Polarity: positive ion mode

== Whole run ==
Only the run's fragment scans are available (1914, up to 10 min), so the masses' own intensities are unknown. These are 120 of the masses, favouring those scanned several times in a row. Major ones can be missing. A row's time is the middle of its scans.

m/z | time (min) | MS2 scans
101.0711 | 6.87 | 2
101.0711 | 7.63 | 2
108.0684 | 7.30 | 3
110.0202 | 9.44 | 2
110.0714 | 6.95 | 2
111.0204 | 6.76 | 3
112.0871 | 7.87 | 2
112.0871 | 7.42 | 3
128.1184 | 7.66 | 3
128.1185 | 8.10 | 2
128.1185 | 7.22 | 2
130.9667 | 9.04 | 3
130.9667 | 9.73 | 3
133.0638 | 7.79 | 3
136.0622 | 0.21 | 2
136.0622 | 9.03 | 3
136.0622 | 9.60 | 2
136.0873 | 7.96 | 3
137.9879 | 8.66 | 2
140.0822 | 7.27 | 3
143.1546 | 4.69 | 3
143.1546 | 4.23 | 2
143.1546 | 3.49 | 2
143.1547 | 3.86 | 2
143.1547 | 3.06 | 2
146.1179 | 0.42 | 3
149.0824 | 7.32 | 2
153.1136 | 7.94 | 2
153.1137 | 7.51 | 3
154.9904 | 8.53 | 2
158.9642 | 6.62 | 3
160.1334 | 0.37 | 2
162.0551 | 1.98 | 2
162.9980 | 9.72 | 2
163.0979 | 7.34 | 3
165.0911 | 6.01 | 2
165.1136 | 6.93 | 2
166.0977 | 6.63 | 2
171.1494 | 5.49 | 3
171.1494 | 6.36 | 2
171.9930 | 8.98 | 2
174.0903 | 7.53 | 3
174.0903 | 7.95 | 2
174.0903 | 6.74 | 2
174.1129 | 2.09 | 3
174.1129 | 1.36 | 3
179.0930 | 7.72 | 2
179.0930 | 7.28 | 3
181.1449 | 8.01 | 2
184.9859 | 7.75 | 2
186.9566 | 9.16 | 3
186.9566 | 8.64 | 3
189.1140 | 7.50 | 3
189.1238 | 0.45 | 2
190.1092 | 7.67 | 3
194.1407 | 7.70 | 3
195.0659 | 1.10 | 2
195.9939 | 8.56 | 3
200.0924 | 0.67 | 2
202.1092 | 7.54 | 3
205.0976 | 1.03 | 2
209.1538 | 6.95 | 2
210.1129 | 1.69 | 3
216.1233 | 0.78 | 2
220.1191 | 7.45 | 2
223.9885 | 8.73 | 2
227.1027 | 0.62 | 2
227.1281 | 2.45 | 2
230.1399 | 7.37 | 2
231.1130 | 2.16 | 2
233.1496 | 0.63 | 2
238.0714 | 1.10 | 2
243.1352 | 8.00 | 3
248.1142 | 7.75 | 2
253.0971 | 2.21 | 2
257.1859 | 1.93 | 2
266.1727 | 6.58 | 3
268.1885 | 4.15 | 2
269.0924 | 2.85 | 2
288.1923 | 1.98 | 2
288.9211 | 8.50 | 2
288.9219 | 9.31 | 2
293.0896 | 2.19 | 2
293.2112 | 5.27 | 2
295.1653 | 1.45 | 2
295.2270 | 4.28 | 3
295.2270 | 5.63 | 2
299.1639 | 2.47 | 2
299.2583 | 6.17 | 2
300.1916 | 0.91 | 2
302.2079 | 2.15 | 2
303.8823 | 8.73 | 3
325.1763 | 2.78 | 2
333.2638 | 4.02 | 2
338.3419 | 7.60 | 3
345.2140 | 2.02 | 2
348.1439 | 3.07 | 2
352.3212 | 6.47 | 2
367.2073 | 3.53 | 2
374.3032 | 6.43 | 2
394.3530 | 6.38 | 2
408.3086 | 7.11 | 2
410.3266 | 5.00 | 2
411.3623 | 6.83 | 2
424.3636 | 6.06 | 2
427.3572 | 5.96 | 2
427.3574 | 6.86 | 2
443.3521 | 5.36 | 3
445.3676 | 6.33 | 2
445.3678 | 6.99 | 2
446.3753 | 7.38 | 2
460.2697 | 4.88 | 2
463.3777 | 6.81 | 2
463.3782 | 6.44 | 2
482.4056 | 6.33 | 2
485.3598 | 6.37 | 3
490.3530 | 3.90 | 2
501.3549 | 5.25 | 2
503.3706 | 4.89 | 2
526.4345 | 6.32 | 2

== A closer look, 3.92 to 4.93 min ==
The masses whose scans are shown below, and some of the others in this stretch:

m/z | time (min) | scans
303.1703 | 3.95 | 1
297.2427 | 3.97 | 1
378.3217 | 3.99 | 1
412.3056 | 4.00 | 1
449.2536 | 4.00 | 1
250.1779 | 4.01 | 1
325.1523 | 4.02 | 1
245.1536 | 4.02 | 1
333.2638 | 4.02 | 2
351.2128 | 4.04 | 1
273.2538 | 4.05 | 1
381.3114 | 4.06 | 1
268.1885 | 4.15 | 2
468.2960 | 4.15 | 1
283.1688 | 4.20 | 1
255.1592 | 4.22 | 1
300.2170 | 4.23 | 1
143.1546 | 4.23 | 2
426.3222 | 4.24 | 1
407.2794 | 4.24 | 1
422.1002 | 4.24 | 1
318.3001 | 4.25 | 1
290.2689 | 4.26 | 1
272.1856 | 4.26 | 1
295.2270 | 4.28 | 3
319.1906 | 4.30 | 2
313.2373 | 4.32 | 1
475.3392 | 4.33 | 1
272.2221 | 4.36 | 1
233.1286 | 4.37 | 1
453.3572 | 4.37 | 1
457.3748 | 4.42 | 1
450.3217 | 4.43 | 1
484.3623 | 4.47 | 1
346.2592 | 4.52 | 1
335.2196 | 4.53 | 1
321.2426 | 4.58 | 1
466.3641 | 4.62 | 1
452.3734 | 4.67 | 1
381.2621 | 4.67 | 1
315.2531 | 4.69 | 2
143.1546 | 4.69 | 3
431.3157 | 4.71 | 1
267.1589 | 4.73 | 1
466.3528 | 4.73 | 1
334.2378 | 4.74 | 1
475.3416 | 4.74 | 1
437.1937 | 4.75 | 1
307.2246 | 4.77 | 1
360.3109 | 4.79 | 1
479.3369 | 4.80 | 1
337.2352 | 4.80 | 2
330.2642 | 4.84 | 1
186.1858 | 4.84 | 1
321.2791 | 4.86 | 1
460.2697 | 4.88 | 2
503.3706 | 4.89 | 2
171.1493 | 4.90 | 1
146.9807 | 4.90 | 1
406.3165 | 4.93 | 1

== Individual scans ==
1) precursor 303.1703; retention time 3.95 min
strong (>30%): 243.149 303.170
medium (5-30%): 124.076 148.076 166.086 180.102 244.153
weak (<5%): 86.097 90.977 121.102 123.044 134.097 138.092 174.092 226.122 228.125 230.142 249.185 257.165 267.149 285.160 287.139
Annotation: Neutral losses: C2H4O2 to 243.149. Tentatively CCC1=C(C)C(=O)NC1=Cc1[nH]c(C)c(CCC(=O)O)c1C or a related isomer (C17H22N2O3, [M+H]+). Confidence 0.52. Class: Tetrapyrroles and derivatives.
Candidates for C17H22N2O3 [M+H]+, with the chance of each:
  CCC1=C(C)C(=O)NC1=Cc1[nH]c(C)c(CCC(=O)O)c1C, p=0.29
  CCC1=C(CC)C(=Cc2[nH]cc(CCC(=O)O)c2C)NC1=O, p=0.05
  CCC1=C(C)C(=O)NC1=Cc1cc(C)c(CCCC(=O)O)[nH]1, p=0.04
  other, p=0.62

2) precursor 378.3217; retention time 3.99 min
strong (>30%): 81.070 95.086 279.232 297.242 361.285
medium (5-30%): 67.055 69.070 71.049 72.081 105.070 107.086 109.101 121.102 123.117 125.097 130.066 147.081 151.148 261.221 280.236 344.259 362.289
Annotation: Ion formula probably C20H44NO5+. Confidence 0.78.

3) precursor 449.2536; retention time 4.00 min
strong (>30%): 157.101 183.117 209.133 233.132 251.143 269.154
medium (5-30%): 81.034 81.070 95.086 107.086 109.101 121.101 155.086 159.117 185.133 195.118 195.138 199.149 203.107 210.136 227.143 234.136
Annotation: Tentatively CCC(C)(C)C(=O)OC1CC(C(=O)O)C=C2C=CC(C)C(CCC3CC(O)CC(=O)O3)C21 or a related isomer (C25H36O7, [M+H]+). Confidence 0.51.
Candidates for C25H36O7 [M+H]+, with the chance of each:
  CCC(C)(C)C(=O)OC1CC(C(=O)O)C=C2C=CC(C)C(CCC3CC(O)CC(=O)O3)C21, p=0.26
  CCC(C)(C)C(=O)OC1(C(=O)O)CC=CC2=CCC(C)C(CCC3CC(O)CC(=O)O3)C21, p=0.05
  other, p=0.69

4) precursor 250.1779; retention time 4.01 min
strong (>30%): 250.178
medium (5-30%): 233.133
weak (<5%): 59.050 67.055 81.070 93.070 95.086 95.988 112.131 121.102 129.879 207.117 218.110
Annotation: The ion is C13H25NNaO2+. This ion alone may not settle the call.

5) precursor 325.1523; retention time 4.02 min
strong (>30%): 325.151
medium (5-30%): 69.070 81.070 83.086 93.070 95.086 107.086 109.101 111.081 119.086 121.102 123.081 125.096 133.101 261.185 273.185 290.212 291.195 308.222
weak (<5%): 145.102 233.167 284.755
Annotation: Elutes with scan 1, and together they fit one molecule, C17H22N2O3, as [M+H]+ there and [M+Na]+ here. So this ion is probably C17H22N2NaO3+.

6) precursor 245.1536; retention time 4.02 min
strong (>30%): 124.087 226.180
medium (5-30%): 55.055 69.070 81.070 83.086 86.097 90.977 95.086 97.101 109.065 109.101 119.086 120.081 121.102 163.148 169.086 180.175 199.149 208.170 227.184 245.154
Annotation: Neutral losses: CH2O2 to 199.149. By mass alone: 124.087 C6H10N3+, 121.102 C9H13+, 109.065 C7H9O+, 95.086 C7H11+, 81.070 C6H9+.

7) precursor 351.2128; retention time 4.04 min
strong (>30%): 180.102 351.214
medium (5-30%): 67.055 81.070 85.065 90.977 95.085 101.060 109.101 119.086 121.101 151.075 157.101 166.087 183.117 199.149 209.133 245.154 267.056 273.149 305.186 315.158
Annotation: By mass alone: 109.101 C8H13+, 101.060 C5H9O2+, 95.085 C7H11+, 85.065 C5H9O+, 67.055 C5H7+.

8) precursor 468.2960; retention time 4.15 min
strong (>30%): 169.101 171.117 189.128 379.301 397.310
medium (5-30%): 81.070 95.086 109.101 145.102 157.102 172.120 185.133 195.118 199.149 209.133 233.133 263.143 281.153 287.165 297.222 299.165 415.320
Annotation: Ion formula probably C25H42NO7+. Confidence 0.55.

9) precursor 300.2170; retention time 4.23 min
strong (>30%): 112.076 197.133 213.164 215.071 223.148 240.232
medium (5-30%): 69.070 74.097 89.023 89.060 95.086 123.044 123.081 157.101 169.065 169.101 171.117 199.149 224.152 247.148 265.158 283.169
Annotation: Ion formula probably C16H30NO4+. A better scan would help confirm this. Confidence 0.83.

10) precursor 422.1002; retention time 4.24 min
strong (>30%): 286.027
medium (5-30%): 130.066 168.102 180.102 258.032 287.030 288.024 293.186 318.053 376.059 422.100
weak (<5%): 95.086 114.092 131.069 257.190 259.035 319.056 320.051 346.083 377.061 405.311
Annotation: [M+H]+ of C20H20ClNO7, probably O-Des[2-aminoethyl]-O-carboxymethyl dehydroamlodipine, CCOC(=O)c1c(COCC(=O)O)nc(C)c(C(=O)OC)c1-c1ccccc1Cl. Confidence 0.86. Class: Benzene and substituted derivatives.
Candidates for C20H20ClNO7 [M+H]+, with the chance of each:
  O-Des[2-aminoethyl]-O-carboxymethyl dehydroamlodipine, CCOC(=O)c1c(COCC(=O)O)nc(C)c(C(=O)OC)c1-c1ccccc1Cl, p=0.86
  other, p=0.14

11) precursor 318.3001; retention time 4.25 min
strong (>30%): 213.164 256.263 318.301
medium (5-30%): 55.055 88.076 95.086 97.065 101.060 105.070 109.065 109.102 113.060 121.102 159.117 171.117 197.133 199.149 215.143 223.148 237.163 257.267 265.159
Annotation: The ion is C18H40NO3+. A better scan would help confirm this. Confidence 0.94.

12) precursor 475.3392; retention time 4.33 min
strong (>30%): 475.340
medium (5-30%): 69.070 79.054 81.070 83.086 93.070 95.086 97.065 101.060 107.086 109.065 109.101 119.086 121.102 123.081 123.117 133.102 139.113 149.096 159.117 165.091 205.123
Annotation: Tentatively 5beta-Bufol, CC(CCCC(C)(O)CO)C1CCC2C3C(O)CC4CC(O)CCC4(C)C3CC(O)C12C or a related isomer (C27H48O5, [M+Na]+). Confidence 0.51. Class: Steroids and steroid derivatives. This ion alone may not settle the call.

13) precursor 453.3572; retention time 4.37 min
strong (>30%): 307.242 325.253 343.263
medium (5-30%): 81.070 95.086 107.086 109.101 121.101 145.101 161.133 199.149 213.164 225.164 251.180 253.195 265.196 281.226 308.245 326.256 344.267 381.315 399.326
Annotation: Comes out with scan 12, and the two masses fit one molecule, C27H48O5, as [M+Na]+ there and [M+H]+ here. The ion is then C27H49O5+.

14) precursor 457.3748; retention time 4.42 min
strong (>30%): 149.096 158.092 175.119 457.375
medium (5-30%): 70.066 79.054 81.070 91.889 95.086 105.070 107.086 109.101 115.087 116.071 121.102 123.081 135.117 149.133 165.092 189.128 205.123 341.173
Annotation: Ion formula probably C24H49N4O4+. Confidence 0.76. Class: Carboxylic acids and derivatives.

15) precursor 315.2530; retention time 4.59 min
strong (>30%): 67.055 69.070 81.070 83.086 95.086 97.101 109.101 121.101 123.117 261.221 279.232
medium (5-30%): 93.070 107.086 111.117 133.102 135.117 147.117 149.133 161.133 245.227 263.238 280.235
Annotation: Neutral losses: 2 H2O to 279.232, 3 H2O to 261.221. Tentatively the lipid FA 18:1;O2 (C18H34O4, [M+H]+). Confidence 0.54.

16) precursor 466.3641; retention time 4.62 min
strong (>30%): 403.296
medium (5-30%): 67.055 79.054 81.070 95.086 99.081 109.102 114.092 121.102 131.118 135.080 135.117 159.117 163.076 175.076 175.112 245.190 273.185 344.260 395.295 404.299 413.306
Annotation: Ion formula probably C26H48N3O4+. This ion alone may not settle the call. Confidence 0.60.

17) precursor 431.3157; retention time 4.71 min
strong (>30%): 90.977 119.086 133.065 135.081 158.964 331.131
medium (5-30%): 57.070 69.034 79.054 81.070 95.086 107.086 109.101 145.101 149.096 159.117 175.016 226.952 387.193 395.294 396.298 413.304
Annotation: The ion is C27H43O4+. A better scan would help confirm this. Confidence 0.96.

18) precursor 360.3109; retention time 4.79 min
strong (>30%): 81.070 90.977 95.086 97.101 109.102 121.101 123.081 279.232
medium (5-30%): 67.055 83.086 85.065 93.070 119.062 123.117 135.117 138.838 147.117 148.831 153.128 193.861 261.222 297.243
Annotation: Ion formula probably C20H42NO4+. Confidence 0.68.

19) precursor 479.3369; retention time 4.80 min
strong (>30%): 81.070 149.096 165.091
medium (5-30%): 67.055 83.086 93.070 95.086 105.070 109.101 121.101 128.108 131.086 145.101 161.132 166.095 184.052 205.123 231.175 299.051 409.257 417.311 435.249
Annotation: Ion formula probably C28H47O6+. Confidence 0.89.

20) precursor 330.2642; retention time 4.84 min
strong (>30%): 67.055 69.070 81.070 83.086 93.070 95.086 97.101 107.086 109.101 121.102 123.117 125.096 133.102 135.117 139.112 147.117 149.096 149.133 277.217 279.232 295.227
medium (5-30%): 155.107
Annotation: Neutral losses: H2O + NH3 to 295.227. Ion C18H36NO4+, likely [M+NH4]+ of C18H32O4; structure open. Confidence 0.96.

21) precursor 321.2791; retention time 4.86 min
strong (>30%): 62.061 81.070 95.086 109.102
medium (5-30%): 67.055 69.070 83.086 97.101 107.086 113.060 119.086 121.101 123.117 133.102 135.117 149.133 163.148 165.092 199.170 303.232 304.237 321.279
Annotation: Ion C21H37O2+, likely [M+H]+ of C21H36O2; structure open. Confidence 0.75.
Candidates for C21H36O2 [M+H]+, with the chance of each:
  pregnanediol, CC(O)C1CCC2C3CCC4CC(O)CCC4(C)C3CCC12C, p=0.10
  bolasterone m, CC1CC2CC(O)CCC2(C)C2CCC3(C)C(CCC3(C)O)C12, p=0.04
  other, p=0.86

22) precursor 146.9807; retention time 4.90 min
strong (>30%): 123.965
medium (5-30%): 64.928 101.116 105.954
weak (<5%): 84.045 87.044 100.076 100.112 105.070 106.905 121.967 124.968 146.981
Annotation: Reads as inorganic or metal-containing ion. Confidence 0.80.

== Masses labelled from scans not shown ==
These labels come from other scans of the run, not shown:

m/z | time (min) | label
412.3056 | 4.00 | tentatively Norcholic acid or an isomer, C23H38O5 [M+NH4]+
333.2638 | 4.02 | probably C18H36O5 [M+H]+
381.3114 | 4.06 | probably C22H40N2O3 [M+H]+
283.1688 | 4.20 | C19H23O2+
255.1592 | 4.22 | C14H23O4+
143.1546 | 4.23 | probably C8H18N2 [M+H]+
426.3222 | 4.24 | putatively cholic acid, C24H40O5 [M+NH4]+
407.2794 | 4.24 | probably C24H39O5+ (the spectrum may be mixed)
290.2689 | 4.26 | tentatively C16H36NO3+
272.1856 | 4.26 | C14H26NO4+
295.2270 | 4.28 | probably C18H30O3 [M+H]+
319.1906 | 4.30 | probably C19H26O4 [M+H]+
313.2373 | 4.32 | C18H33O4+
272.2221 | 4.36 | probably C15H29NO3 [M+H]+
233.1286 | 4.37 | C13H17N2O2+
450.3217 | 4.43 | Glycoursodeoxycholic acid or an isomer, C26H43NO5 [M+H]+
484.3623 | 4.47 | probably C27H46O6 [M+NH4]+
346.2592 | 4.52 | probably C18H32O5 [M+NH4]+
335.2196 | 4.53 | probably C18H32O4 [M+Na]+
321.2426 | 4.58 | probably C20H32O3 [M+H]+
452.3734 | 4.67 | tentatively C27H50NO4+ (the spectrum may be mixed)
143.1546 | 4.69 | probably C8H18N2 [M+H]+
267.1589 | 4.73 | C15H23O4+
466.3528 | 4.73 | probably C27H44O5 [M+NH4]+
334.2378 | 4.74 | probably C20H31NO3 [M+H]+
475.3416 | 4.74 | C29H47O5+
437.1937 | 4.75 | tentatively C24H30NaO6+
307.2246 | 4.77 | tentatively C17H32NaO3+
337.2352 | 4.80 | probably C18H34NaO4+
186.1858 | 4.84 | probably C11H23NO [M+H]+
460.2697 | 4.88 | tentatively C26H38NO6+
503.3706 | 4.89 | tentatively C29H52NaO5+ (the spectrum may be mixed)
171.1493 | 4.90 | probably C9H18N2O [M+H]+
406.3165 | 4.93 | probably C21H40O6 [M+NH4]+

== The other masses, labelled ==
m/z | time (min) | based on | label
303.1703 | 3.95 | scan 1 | tentatively CCC1=C(C)C(=O)NC1=Cc1[nH]c(C)c(CCC(=O)O)c1C or an isomer, C17H22N2O3 [M+H]+
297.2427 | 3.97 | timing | probably [M+H-2H2O]+ of the molecule that gives 333.2638 (C18H36O5)
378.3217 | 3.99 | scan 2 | tentatively C20H44NO5+
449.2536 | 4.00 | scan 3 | tentatively CCC(C)(C)C(=O)OC1CC(C(=O)O)C=C2C=CC(C)C(CCC3CC(O)CC(=O)O3)C21 or an isomer, C25H36O7 [M+H]+
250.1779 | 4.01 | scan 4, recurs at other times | probably C13H25NNaO2+ (perhaps background, or a peak's tail)
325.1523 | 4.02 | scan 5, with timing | probably [M+Na]+ of the molecule that gives 303.1703 (tentatively CCC1=C(C)C(=O)NC1=Cc1[nH]c(C)c(CCC(=O)O)c1C or an isomer)
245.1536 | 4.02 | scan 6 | not assigned
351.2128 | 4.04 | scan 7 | not assigned
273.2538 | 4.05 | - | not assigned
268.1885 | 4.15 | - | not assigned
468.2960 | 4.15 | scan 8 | tentatively C25H42NO7+
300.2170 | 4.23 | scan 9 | tentatively C16H30NO4+
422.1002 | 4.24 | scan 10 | likely O-Des[2-aminoethyl]-O-carboxymethyl dehydroamlodipine, C20H20ClNO7 [M+H]+
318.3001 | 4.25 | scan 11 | probably C18H40NO3+
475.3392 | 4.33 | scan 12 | tentatively 5beta-Bufol or an isomer, C27H48O5 [M+Na]+
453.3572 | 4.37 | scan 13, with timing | probably [M+H]+ of the molecule that gives 475.3392 (tentatively 5beta-Bufol or an isomer)
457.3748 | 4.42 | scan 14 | tentatively C24H49N4O4+
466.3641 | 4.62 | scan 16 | tentatively C26H48N3O4+
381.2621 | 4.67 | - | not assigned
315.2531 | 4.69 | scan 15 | tentatively FA 18:1;O2, C18H34O4 [M+H]+
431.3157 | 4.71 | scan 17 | probably C27H43O4+
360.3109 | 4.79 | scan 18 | tentatively C20H42NO4+
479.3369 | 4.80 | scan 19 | tentatively C28H47O6+
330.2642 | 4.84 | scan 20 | probably C18H32O4 [M+NH4]+
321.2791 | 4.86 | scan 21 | probably C21H36O2 [M+H]+
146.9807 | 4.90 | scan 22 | probably an inorganic or metal-containing ion

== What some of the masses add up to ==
- At 3.95 min, 2 masses probably come from one molecule, tentatively CCC1=C(C)C(=O)NC1=Cc1[nH]c(C)c(CCC(=O)O)c1C or an isomer (C17H22N2O3): 303.1703 [M+H]+ and 325.1523 [M+Na]+.
- At 4.02 min, 2 masses probably come from one molecule, C18H36O5: 333.2638 [M+H]+ and 297.2427 [M+H-2H2O]+.
- At 4.33 min, 2 masses probably come from one molecule, tentatively 5beta-Bufol or an isomer (C27H48O5): 475.3392 [M+Na]+ and 453.3572 [M+H]+.